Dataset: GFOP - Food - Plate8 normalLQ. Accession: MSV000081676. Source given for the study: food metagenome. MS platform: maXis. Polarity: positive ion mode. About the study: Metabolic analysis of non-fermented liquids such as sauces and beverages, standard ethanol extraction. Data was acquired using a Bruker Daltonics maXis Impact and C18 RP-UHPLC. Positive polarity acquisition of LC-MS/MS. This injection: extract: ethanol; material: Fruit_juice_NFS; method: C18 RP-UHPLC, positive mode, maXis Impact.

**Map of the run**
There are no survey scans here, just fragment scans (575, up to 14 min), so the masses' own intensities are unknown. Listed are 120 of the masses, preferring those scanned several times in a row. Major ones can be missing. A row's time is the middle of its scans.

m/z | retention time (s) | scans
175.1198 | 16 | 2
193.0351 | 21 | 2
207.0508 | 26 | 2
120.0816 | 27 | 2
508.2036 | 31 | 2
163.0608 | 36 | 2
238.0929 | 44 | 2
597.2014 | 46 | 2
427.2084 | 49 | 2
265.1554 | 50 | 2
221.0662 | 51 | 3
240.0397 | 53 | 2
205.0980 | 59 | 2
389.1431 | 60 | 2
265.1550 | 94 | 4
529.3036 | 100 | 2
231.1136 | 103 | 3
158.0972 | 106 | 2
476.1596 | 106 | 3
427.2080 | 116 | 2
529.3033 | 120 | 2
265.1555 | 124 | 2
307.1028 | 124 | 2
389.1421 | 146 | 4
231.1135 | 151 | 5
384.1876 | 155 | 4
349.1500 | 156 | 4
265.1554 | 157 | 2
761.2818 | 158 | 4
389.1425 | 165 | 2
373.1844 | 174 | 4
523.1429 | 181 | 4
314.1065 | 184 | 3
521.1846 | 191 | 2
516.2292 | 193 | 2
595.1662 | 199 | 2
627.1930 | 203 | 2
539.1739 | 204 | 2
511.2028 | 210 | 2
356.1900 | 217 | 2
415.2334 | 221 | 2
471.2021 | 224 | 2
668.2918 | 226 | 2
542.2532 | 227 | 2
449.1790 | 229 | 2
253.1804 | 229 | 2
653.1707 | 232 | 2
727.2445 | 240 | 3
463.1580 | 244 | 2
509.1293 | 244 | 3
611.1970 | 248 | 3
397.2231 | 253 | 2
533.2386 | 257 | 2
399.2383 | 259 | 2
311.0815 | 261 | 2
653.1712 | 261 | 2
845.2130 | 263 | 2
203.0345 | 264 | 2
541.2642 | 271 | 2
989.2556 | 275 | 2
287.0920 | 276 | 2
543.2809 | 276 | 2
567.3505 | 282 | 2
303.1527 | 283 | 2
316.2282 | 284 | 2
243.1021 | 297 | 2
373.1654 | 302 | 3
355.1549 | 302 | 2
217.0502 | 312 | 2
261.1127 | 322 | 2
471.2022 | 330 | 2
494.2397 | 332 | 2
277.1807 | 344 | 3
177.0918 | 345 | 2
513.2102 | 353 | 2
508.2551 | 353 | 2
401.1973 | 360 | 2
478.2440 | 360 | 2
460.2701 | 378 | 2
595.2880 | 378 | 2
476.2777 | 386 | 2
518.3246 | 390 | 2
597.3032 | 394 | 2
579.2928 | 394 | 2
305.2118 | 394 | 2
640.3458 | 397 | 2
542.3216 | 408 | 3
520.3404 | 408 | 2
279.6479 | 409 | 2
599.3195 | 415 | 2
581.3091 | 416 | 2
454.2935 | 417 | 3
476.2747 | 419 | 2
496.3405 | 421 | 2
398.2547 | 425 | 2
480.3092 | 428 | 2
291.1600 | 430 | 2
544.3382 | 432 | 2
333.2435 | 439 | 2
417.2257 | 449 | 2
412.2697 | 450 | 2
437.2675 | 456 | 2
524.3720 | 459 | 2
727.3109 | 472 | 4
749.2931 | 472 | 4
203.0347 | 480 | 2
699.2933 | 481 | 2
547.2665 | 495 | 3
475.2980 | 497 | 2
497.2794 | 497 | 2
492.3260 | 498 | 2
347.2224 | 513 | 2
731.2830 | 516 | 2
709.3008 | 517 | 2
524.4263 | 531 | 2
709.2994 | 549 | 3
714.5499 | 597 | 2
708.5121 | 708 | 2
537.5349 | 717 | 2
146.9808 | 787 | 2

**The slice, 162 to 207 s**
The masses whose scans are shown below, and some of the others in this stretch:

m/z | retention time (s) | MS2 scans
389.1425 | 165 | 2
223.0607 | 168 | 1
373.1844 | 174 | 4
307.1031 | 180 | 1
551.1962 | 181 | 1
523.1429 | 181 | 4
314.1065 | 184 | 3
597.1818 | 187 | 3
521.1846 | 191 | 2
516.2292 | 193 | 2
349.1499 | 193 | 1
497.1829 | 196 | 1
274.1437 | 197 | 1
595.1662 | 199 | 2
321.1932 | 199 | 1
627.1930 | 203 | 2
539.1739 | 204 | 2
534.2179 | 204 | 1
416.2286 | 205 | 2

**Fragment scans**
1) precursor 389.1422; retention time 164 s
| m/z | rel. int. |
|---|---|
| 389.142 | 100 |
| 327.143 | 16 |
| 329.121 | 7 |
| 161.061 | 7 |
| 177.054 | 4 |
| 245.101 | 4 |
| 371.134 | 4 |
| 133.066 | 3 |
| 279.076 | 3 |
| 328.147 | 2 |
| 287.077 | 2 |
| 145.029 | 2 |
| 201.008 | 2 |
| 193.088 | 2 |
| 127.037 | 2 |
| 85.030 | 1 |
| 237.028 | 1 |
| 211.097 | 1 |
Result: Ion C15H26NaO10+, likely [M+Na]+ of C15H26O10; structure open.
Assigned peaks:
  389.142: precursor
  371.134: C15H24NaO9+ (loss of H2O)
  329.121: C13H22NaO8+ (loss of C2H4O2)
  327.143: C14H24NaO7+ (loss of CH2O3)
  287.077: C12H15O8+
  245.101: C9H18NaO6+
  211.097: C11H15O4+
  177.054: C8H10NaO3+
  161.061: C10H9O2+
  145.029: C9H5O2+
  133.066: C9H9O+
  127.037: C4H8NaO3+
Structure candidates for C15H26O10 [M+Na]+, most likely first:
  CC(C)OC1OC(COC(=O)CC(C)(O)CC(=O)O)C(O)C(O)C1O, p=0.38
  CC(C)OC1OC(CO)C(OC(=O)CC(C)(O)CC(=O)O)C(O)C1O, p=0.10
  none of these, p=0.52

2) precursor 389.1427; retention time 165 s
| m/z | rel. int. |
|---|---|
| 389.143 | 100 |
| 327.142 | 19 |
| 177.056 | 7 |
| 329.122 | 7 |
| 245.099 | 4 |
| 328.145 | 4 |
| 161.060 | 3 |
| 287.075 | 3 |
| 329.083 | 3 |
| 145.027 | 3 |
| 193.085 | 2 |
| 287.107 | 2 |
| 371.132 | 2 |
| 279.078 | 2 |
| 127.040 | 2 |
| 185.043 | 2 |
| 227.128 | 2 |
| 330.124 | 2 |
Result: Ion C15H26NaO10+, likely [M+Na]+ of C15H26O10; structure open.
Assigned peaks:
  389.143: precursor
  371.132: C15H24NaO9+ (loss of H2O)
  329.122: C13H22NaO8+ (loss of C2H4O2)
  327.142: C14H24NaO7+ (loss of CH2O3)
  287.075: C10H16NaO8+
  193.085: C9H14NaO3+
  185.043: C6H10NaO5+
  177.056: C10H9O3+
  161.060: C10H9O2+
  127.040: C6H7O3+
Structure candidates for C15H26O10 [M+Na]+, most likely first:
  CC(C)OC1OC(COC(=O)CC(C)(O)CC(=O)O)C(O)C(O)C1O, p=0.21
  CC(C)OC1OC(CO)C(OC(=O)CC(C)(O)CC(=O)O)C(O)C1O, p=0.05
  none of these, p=0.74

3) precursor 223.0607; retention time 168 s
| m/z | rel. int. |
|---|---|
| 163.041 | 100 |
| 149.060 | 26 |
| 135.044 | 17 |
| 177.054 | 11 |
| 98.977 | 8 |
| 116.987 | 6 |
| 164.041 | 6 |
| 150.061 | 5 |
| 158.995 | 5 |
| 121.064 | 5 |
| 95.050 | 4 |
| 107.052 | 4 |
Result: Ion C11H11O5+, likely [M+H]+ of C11H10O5; structure open.
Assigned peaks:
  163.041: C9H7O3+ (loss of C2H4O2)
  149.060: C9H9O2+ (loss of C2H2O3)
  135.044: C8H7O2+ (loss of C3H4O3)
  95.050: C6H7O+
Structure candidates for C11H10O5 [M+H]+, most likely first:
  2-(5-methoxy-3-oxo-1H-2-benzofuran-1-yl)acetic acid, COc1ccc2c(c1)C(=O)OC2CC(=O)O, p=0.06
  2-(7-hydroxy-2-oxo-3,4-dihydrochromen-4-yl)acetic acid, O=C(O)CC1CC(=O)Oc2cc(O)ccc21, p=0.05
  none of these, p=0.89

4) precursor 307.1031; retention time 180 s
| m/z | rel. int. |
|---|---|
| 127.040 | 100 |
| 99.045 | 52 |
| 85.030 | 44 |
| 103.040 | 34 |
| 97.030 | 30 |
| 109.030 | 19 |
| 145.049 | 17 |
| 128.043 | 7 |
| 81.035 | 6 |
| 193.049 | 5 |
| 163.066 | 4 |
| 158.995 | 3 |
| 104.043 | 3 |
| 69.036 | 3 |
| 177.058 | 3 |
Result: Ion formula probably C12H19O9+. This spectrum alone may not be enough to confirm it.
Assigned peaks:
  193.049: C10H9O4+
  127.040: C6H7O3+
  103.040: C4H7O3+
  99.045: C5H7O2+
Structure candidates for C12H20O10 [M+H-H2O]+, most likely first:
  CC(O)(CC(=O)O)CC(=O)OCC1OC(O)C(O)C(O)C1O, p=0.24
  OCC1=CC(O)C(O)C(OC2C(CO)OC(O)C(O)C2O)O1, p=0.03
  none of these, p=0.73

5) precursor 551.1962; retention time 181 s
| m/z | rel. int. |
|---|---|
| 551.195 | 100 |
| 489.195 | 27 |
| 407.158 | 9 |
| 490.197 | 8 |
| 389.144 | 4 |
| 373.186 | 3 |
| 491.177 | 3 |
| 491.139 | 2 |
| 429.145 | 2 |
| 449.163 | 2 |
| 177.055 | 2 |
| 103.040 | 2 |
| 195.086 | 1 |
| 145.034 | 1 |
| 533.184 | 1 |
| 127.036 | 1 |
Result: Losses from the precursor: C6H10O5 to 389.144. By mass alone: 103.040 C4H7O3+.

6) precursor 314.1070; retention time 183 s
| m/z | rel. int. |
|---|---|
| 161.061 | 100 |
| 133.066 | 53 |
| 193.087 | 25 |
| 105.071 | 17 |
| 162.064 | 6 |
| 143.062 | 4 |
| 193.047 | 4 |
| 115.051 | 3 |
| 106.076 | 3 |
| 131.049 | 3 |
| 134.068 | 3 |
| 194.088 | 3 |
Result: Ion formula C14H20NO5S+; adduct and structure open.
Assigned peaks:
  193.087: C11H13O3+
  161.061: C10H9O2+
  133.066: C9H9O+
  105.071: C8H9+

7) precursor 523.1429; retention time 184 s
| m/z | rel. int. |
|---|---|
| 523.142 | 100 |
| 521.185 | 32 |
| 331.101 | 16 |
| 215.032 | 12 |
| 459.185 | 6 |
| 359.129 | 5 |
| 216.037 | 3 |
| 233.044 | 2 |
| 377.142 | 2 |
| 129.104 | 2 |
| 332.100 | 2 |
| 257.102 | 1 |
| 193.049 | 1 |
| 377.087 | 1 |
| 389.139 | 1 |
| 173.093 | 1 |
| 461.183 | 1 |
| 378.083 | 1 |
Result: Ion formula C22H28NaO13+; adduct and structure open.

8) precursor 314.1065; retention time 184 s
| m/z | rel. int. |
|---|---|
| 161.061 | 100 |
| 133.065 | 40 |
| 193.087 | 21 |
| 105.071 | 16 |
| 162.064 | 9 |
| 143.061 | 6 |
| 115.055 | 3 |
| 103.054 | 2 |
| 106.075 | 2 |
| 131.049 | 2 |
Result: Ion formula C14H20NO5S+; adduct and structure open.
Assigned peaks:
  193.087: C11H13O3+
  161.061: C10H9O2+
  133.065: C9H9O+
  105.071: C8H9+

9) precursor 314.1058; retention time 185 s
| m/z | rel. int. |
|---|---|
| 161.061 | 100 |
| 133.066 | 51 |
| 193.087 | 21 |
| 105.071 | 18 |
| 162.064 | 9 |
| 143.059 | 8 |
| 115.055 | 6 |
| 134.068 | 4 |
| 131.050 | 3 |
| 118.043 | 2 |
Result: Ion formula C14H20NO5S+; adduct and structure open.
Assigned peaks:
  193.087: C11H13O3+
  161.061: C10H9O2+
  133.066: C9H9O+
  115.055: C9H7+
  105.071: C8H9+

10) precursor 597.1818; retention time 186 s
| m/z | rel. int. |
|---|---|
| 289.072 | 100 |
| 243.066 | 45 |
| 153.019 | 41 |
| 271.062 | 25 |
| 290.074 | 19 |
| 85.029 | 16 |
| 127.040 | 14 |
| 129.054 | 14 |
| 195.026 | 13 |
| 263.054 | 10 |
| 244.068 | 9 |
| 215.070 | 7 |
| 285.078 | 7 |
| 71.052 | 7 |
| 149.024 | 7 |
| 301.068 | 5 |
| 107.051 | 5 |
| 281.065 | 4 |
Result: Ion C27H33O15+, likely [M+H]+ of C27H32O15; structure open.
Assigned peaks:
  289.072: C15H13O6+
  285.078: C16H13O5+
  271.062: C15H11O5+
  243.066: C14H11O4+
  215.070: C13H11O3+
  153.019: C7H5O4+
  149.024: C8H5O3+
  127.040: C6H7O3+
  85.029: C4H5O2+

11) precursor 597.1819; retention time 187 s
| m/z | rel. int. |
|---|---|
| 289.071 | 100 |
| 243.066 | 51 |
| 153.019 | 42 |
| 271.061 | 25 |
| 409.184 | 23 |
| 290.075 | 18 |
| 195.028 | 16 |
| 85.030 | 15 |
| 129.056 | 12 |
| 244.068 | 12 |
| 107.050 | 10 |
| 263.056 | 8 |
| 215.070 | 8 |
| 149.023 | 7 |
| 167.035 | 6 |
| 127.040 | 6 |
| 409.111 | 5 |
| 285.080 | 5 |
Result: Ion C27H33O15+, likely [M+H]+ of C27H32O15; structure open.
Assigned peaks:
  289.071: C15H13O6+
  271.061: C15H11O5+
  263.056: C13H11O6+
  243.066: C14H11O4+
  215.070: C13H11O3+
  167.035: C8H7O4+
  153.019: C7H5O4+
  127.040: C6H7O3+
  107.050: C7H7O+

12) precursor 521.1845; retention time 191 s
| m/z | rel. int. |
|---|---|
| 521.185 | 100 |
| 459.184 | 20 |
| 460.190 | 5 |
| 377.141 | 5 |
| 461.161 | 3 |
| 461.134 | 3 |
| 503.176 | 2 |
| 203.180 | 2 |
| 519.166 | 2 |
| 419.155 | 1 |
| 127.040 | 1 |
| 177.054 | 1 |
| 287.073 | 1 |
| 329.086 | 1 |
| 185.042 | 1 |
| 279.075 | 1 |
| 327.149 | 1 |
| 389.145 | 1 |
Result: Ion C20H34NaO14+, likely [M+Na]+ of C20H34O14; structure open. This ion alone may not settle the call.
Assigned peaks:
  521.185: precursor
  503.176: C20H32NaO13+ (loss of H2O)
  459.184: C19H32NaO11+ (loss of CH2O3)
  389.145: C15H26NaO10+
  329.086: C12H18NaO9+
  203.180: C15H23+
  185.042: C6H10NaO5+
  127.040: C6H7O3+

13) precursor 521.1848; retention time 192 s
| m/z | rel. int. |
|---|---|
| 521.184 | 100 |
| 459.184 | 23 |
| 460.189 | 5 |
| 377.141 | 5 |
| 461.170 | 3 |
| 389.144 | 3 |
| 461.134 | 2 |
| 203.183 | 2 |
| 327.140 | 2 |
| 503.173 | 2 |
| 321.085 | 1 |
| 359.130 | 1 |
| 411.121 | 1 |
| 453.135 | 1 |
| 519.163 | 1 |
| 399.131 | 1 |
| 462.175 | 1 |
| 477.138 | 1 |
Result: Ion C20H34NaO14+, likely [M+Na]+ of C20H34O14; structure open. This ion alone may not settle the call.
Assigned peaks:
  521.184: precursor
  503.173: C20H32NaO13+ (loss of H2O)
  461.170: C20H29O12+
  459.184: C19H32NaO11+ (loss of CH2O3)
  399.131: C18H23O10+
  389.144: C15H26NaO10+
  377.141: C14H26NaO10+

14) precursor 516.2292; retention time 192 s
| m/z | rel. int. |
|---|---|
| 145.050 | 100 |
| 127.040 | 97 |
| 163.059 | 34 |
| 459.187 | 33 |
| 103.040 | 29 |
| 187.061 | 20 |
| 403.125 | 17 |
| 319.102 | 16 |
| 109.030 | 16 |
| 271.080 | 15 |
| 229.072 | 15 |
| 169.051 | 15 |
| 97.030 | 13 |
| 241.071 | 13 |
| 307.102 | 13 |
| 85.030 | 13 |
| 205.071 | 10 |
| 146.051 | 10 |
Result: Elutes with scan 12, and together they fit one molecule, C20H34O14, as [M+Na]+ there and [M+NH4]+ here. So this ion is probably C20H38NO14+.
Assigned peaks:
  403.125: C17H23O11+
  307.102: C12H19O9+
  241.071: C11H13O6+
  229.072: C10H13O6+
  205.071: C8H13O6+
  187.061: C8H11O5+
  169.051: C8H9O4+
  145.050: C6H9O4+
  127.040: C6H7O3+
  109.030: C6H5O2+
  103.040: C4H7O3+
  97.030: C5H5O2+
  85.030: C4H5O2+

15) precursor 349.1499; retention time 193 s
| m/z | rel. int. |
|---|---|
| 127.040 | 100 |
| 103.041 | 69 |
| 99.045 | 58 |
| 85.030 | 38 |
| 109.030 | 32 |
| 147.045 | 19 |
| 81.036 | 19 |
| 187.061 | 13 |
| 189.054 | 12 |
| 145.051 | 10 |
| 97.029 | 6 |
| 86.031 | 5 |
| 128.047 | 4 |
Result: Ion formula C15H25O9+; adduct and structure open.
Assigned peaks:
  187.061: C8H11O5+
  147.045: C9H7O2+
  127.040: C6H7O3+
  109.030: C6H5O2+
  99.045: C5H7O2+
  97.029: C5H5O2+
  85.030: C4H5O2+

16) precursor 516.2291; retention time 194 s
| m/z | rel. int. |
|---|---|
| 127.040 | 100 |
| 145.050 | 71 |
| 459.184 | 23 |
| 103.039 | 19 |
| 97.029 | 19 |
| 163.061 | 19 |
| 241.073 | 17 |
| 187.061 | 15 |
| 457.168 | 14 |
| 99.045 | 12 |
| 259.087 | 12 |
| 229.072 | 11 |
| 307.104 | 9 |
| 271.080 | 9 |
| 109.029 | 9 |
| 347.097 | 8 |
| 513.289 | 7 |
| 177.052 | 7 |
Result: Appears at about the same time as scan 12, and together they fit one molecule, C20H34O14, as [M+Na]+ there and [M+NH4]+ here. The ion is then C20H38NO14+.
Assigned peaks:
  307.104: C12H19O9+
  241.073: C11H13O6+
  229.072: C10H13O6+
  187.061: C8H11O5+
  163.061: C6H11O5+
  145.050: C6H9O4+
  127.040: C6H7O3+
  109.029: C6H5O2+
  103.039: C4H7O3+
  99.045: C5H7O2+
  97.029: C5H5O2+

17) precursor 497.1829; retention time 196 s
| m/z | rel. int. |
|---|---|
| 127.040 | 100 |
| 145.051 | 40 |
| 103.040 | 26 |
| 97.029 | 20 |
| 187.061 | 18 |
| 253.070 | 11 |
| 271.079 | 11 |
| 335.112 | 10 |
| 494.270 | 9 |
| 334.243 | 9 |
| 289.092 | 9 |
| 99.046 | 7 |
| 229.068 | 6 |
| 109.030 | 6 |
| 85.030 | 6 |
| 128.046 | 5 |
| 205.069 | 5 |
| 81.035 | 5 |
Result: By mass alone: 127.040 C6H7O3+, 103.040 C4H7O3+, 97.029 C5H5O2+, 85.030 C4H5O2+.

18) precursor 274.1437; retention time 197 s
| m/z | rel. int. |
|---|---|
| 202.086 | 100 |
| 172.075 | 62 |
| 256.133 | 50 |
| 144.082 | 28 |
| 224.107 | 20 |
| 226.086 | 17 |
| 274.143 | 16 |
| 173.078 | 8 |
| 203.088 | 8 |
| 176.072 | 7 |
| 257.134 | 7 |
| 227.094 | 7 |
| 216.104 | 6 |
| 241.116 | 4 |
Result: Ion C16H20NO3+, likely [M+H]+ of C16H19NO3; structure open.
Assigned peaks:
  274.143: precursor
  226.086: C14H12NO2+
  224.107: C15H14NO+
  216.104: C13H14NO2+ (loss of C3H6O)
  202.086: C12H12NO2+ (loss of C4H8O)
  176.072: C10H10NO2+ (loss of C6H10O)
  144.082: C10H10N+
Structure candidates, most likely first:
  COc1c(CC2OC2(C)C)c(=O)n(C)c2ccccc12 as [M+H]+, p=0.14
  Edulinine, COc1c(CC(O)C(C)(C)O)c(=O)n(C)c2ccccc12 as [M+H-H2O]+, p=0.11
  Orijanone, COc1c(CC(=O)C(C)C)c(=O)n(C)c2ccccc12 as [M+H]+, p=0.11
  COc1c2c(nc3c(C)cccc13)OC(C(C)(C)O)C2 as [M+H]+ (in silico), p=0.06
  none of these, p=0.58

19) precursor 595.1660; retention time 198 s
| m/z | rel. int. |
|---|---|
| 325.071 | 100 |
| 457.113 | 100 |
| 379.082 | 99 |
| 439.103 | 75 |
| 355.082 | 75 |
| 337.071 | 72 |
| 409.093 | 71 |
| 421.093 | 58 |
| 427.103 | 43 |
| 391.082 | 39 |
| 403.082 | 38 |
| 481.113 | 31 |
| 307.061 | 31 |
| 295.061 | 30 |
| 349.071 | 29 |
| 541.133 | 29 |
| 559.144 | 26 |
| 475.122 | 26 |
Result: Neutral formula C27H30O15 ([M+H]+); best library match Vicenin 2, SMILES c1cc(-c2cc(=O)c3c(O)c(C4OC(CO)C(O)C(O)C4O)c(O)c(C4OC(CO)C(O)C(O)C4O)c3o2)ccc1O. Could also be 5,7-dihydroxy-3-(4-hydroxyphenyl)-6,8-bis[3,4,5-trihydroxy-6-(hydroxymethyl)oxan-2-yl]chromen-4-one (O=c1c(-c2ccc(O)cc2)coc2c(C3OC(CO)C(O)C(O)C3O)c(O)c(C3OC(CO)C(O)C(O)C3O)c(O)c12). (Flavonoids).
Assigned peaks:
  559.144: C27H27O13+ (loss of 2 H2O)
  541.133: C27H25O12+ (loss of 3 H2O)
  481.113: C25H21O10+
  457.113: C23H21O10+
  427.103: C22H19O9+
  355.082: C19H15O7+
  337.071: C19H13O6+
  325.071: C18H13O6+
  307.061: C18H11O5+
  295.061: C17H11O5+

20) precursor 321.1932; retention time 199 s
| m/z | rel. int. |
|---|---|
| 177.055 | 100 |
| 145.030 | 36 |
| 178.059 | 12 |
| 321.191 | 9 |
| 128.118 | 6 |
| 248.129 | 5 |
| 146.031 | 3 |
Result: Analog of Feruloyl agmatine (COc1cc(C=CC(=O)NCCCCN=C(N)N)ccc1O); mass difference +14.0157, +CH2. So [M+H]+ of C16H24N4O3. Reads as one more CH2 (methylated form or homolog). The scaffold is a hypothesis.
Assigned peaks:
  321.191: precursor
  248.129: C14H18NO3+ (loss of C2H7N3)
  177.055: C10H9O3+
  145.030: C9H5O2+
  128.118: C6H14N3+

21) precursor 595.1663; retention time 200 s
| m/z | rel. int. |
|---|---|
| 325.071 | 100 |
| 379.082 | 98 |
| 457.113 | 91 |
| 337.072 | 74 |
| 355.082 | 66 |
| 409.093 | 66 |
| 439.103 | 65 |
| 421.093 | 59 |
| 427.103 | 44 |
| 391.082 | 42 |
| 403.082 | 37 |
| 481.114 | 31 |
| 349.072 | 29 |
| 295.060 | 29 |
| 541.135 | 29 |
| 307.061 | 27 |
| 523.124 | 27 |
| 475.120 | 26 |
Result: [M+H]+, C27H30O15, O=c1cc(-c2ccc(O)cc2)oc2c(C3OC(CO)C(O)C(O)C3O)c(O)c(C3OC(CO)C(O)C(O)C3O)c(O)c12, Vicenin 2 [level 2] Could also be 5,7-dihydroxy-3-(4-hydroxyphenyl)-6,8-bis[3,4,5-trihydroxy-6-(hydroxymethyl)oxan-2-yl]chromen-4-one (O=c1c(-c2ccc(O)cc2)coc2c(C3OC(CO)C(O)C(O)C3O)c(O)c(C3OC(CO)C(O)C(O)C3O)c(O)c12). Class: Flavonoids.
Assigned peaks:
  541.135: C27H25O12+ (loss of 3 H2O)
  523.124: C27H23O11+
  481.114: C25H21O10+
  457.113: C23H21O10+
  427.103: C22H19O9+
  355.082: C19H15O7+
  337.072: C19H13O6+
  325.071: C18H13O6+
  307.061: C18H11O5+
  295.060: C17H11O5+

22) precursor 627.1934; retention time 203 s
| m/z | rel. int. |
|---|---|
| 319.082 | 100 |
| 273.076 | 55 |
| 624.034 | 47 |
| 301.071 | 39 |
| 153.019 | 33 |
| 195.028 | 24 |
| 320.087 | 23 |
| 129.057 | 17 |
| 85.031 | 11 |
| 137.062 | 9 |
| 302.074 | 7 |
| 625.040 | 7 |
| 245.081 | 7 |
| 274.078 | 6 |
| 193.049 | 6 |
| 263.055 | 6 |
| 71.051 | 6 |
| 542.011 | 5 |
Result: Ion C28H35O16+, likely [M+H]+ of C28H34O16; structure open. Likely class: Flavonoids.
Assigned peaks:
  319.082: C16H15O7+
  301.071: C16H13O6+
  273.076: C15H13O5+
  263.055: C13H11O6+
  245.081: C14H13O4+
  153.019: C7H5O4+
Structure candidates for C28H34O16 [M+H]+, most likely first:
  COc1ccc(C2Oc3cc(OC4OC(CO)C(O)C(O)C4OC4OC(C)C(O)C(O)C4O)cc(O)c3C(=O)C2O)cc1O, p=0.07
  COc1cc(C2Oc3cc(O)cc(O)c3C(=O)C2OC2OC(COC3OC(C)C(O)C(O)C3O)C(O)C(O)C2O)ccc1O, p=0.04
  none of these, p=0.89

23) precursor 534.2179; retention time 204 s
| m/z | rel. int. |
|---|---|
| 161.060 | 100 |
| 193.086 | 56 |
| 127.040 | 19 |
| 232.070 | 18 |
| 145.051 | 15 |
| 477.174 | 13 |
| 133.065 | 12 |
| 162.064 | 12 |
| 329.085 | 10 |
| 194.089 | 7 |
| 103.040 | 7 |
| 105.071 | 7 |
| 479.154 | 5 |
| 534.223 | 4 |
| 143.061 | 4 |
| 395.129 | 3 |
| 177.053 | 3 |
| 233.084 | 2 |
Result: Tentatively COc1cc(C=CCOC(=O)CC(C)(O)CC(=O)O)cc(OC)c1OC1OC(CO)C(O)C(O)C1O or a related isomer (C23H32O13, [M+NH4]+).
Assigned peaks:
  534.223: precursor
  193.086: C11H13O3+
  161.060: C10H9O2+
  145.051: C6H9O4+
  133.065: C9H9O+
  127.040: C6H7O3+
  105.071: C8H9+
  103.040: C4H7O3+
Structure candidates for C23H32O13 [M+NH4]+, most likely first:
  COc1cc(C=CCOC(=O)CC(C)(O)CC(=O)O)cc(OC)c1OC1OC(CO)C(O)C(O)C1O, p=0.15
  COc1cc(C=CCO)cc(OC)c1OC1OC(COC(=O)CC(C)(O)CC(=O)O)C(O)C(O)C1O, p=0.06
  none of these, p=0.79

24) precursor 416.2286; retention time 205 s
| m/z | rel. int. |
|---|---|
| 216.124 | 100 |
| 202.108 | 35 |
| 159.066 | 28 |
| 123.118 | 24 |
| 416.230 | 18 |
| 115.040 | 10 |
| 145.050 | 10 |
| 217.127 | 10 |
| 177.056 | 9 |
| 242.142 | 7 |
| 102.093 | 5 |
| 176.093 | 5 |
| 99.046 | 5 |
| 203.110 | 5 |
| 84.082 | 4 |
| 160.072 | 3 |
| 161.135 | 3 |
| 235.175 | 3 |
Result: Ion C20H34NO8+, likely [M+H]+ of C20H33NO8; structure open.
Assigned peaks:
  416.230: precursor
  216.124: C10H18NO4+
  202.108: C9H16NO4+
  177.056: C10H9O3+
  176.093: C7H14NO4+
  159.066: C7H11O4+
  145.050: C6H9O4+
  123.118: C9H15+
  115.040: C5H7O3+
Structure candidates for C20H33NO8 [M+H]+, most likely first:
  COC(=O)CCC(=O)OCCN1C(C)(C)CC(OC(=O)CCC(=O)O)CC1(C)C (in silico), p=0.17
  none of these, p=0.83

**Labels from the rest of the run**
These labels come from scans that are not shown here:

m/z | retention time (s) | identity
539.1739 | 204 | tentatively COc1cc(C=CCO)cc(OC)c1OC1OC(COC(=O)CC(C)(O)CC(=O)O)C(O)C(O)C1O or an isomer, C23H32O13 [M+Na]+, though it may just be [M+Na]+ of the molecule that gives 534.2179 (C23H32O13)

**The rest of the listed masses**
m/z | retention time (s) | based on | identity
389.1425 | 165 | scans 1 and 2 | probably C15H26O10 [M+Na]+
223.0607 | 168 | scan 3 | probably C11H10O5 [M+H]+
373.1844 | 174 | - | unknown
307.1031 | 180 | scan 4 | tentatively C12H19O9+
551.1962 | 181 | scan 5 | unknown
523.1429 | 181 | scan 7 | probably C22H28NaO13+
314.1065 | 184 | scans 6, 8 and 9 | C14H20NO5S+
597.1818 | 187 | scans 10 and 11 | probably C27H32O15 [M+H]+
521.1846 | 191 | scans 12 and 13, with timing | probably [M+Na]+ of the molecule that gives 516.2292 (C20H34O14)
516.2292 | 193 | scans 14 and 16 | probably C20H34O14 [M+NH4]+
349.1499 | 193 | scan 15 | C15H25O9+
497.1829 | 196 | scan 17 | unknown
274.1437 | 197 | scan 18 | probably C16H19NO3 [M+H]+
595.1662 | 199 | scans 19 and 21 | putatively Vicenin 2 or an isomer, C27H30O15 [M+H]+
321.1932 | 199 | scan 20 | probably C16H24N4O3 [M+H]+
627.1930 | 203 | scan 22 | probably C28H34O16 [M+H]+
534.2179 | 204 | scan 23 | tentatively COc1cc(C=CCOC(=O)CC(C)(O)CC(=O)O)cc(OC)c1OC1OC(CO)C(O)C(O)C1O or an isomer, C23H32O13 [M+NH4]+
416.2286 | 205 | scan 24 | probably C20H33NO8 [M+H]+

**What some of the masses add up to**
- At 193 s, 2 masses probably come from one molecule, C20H34O14: 516.2292 [M+NH4]+ and 521.1846 [M+Na]+.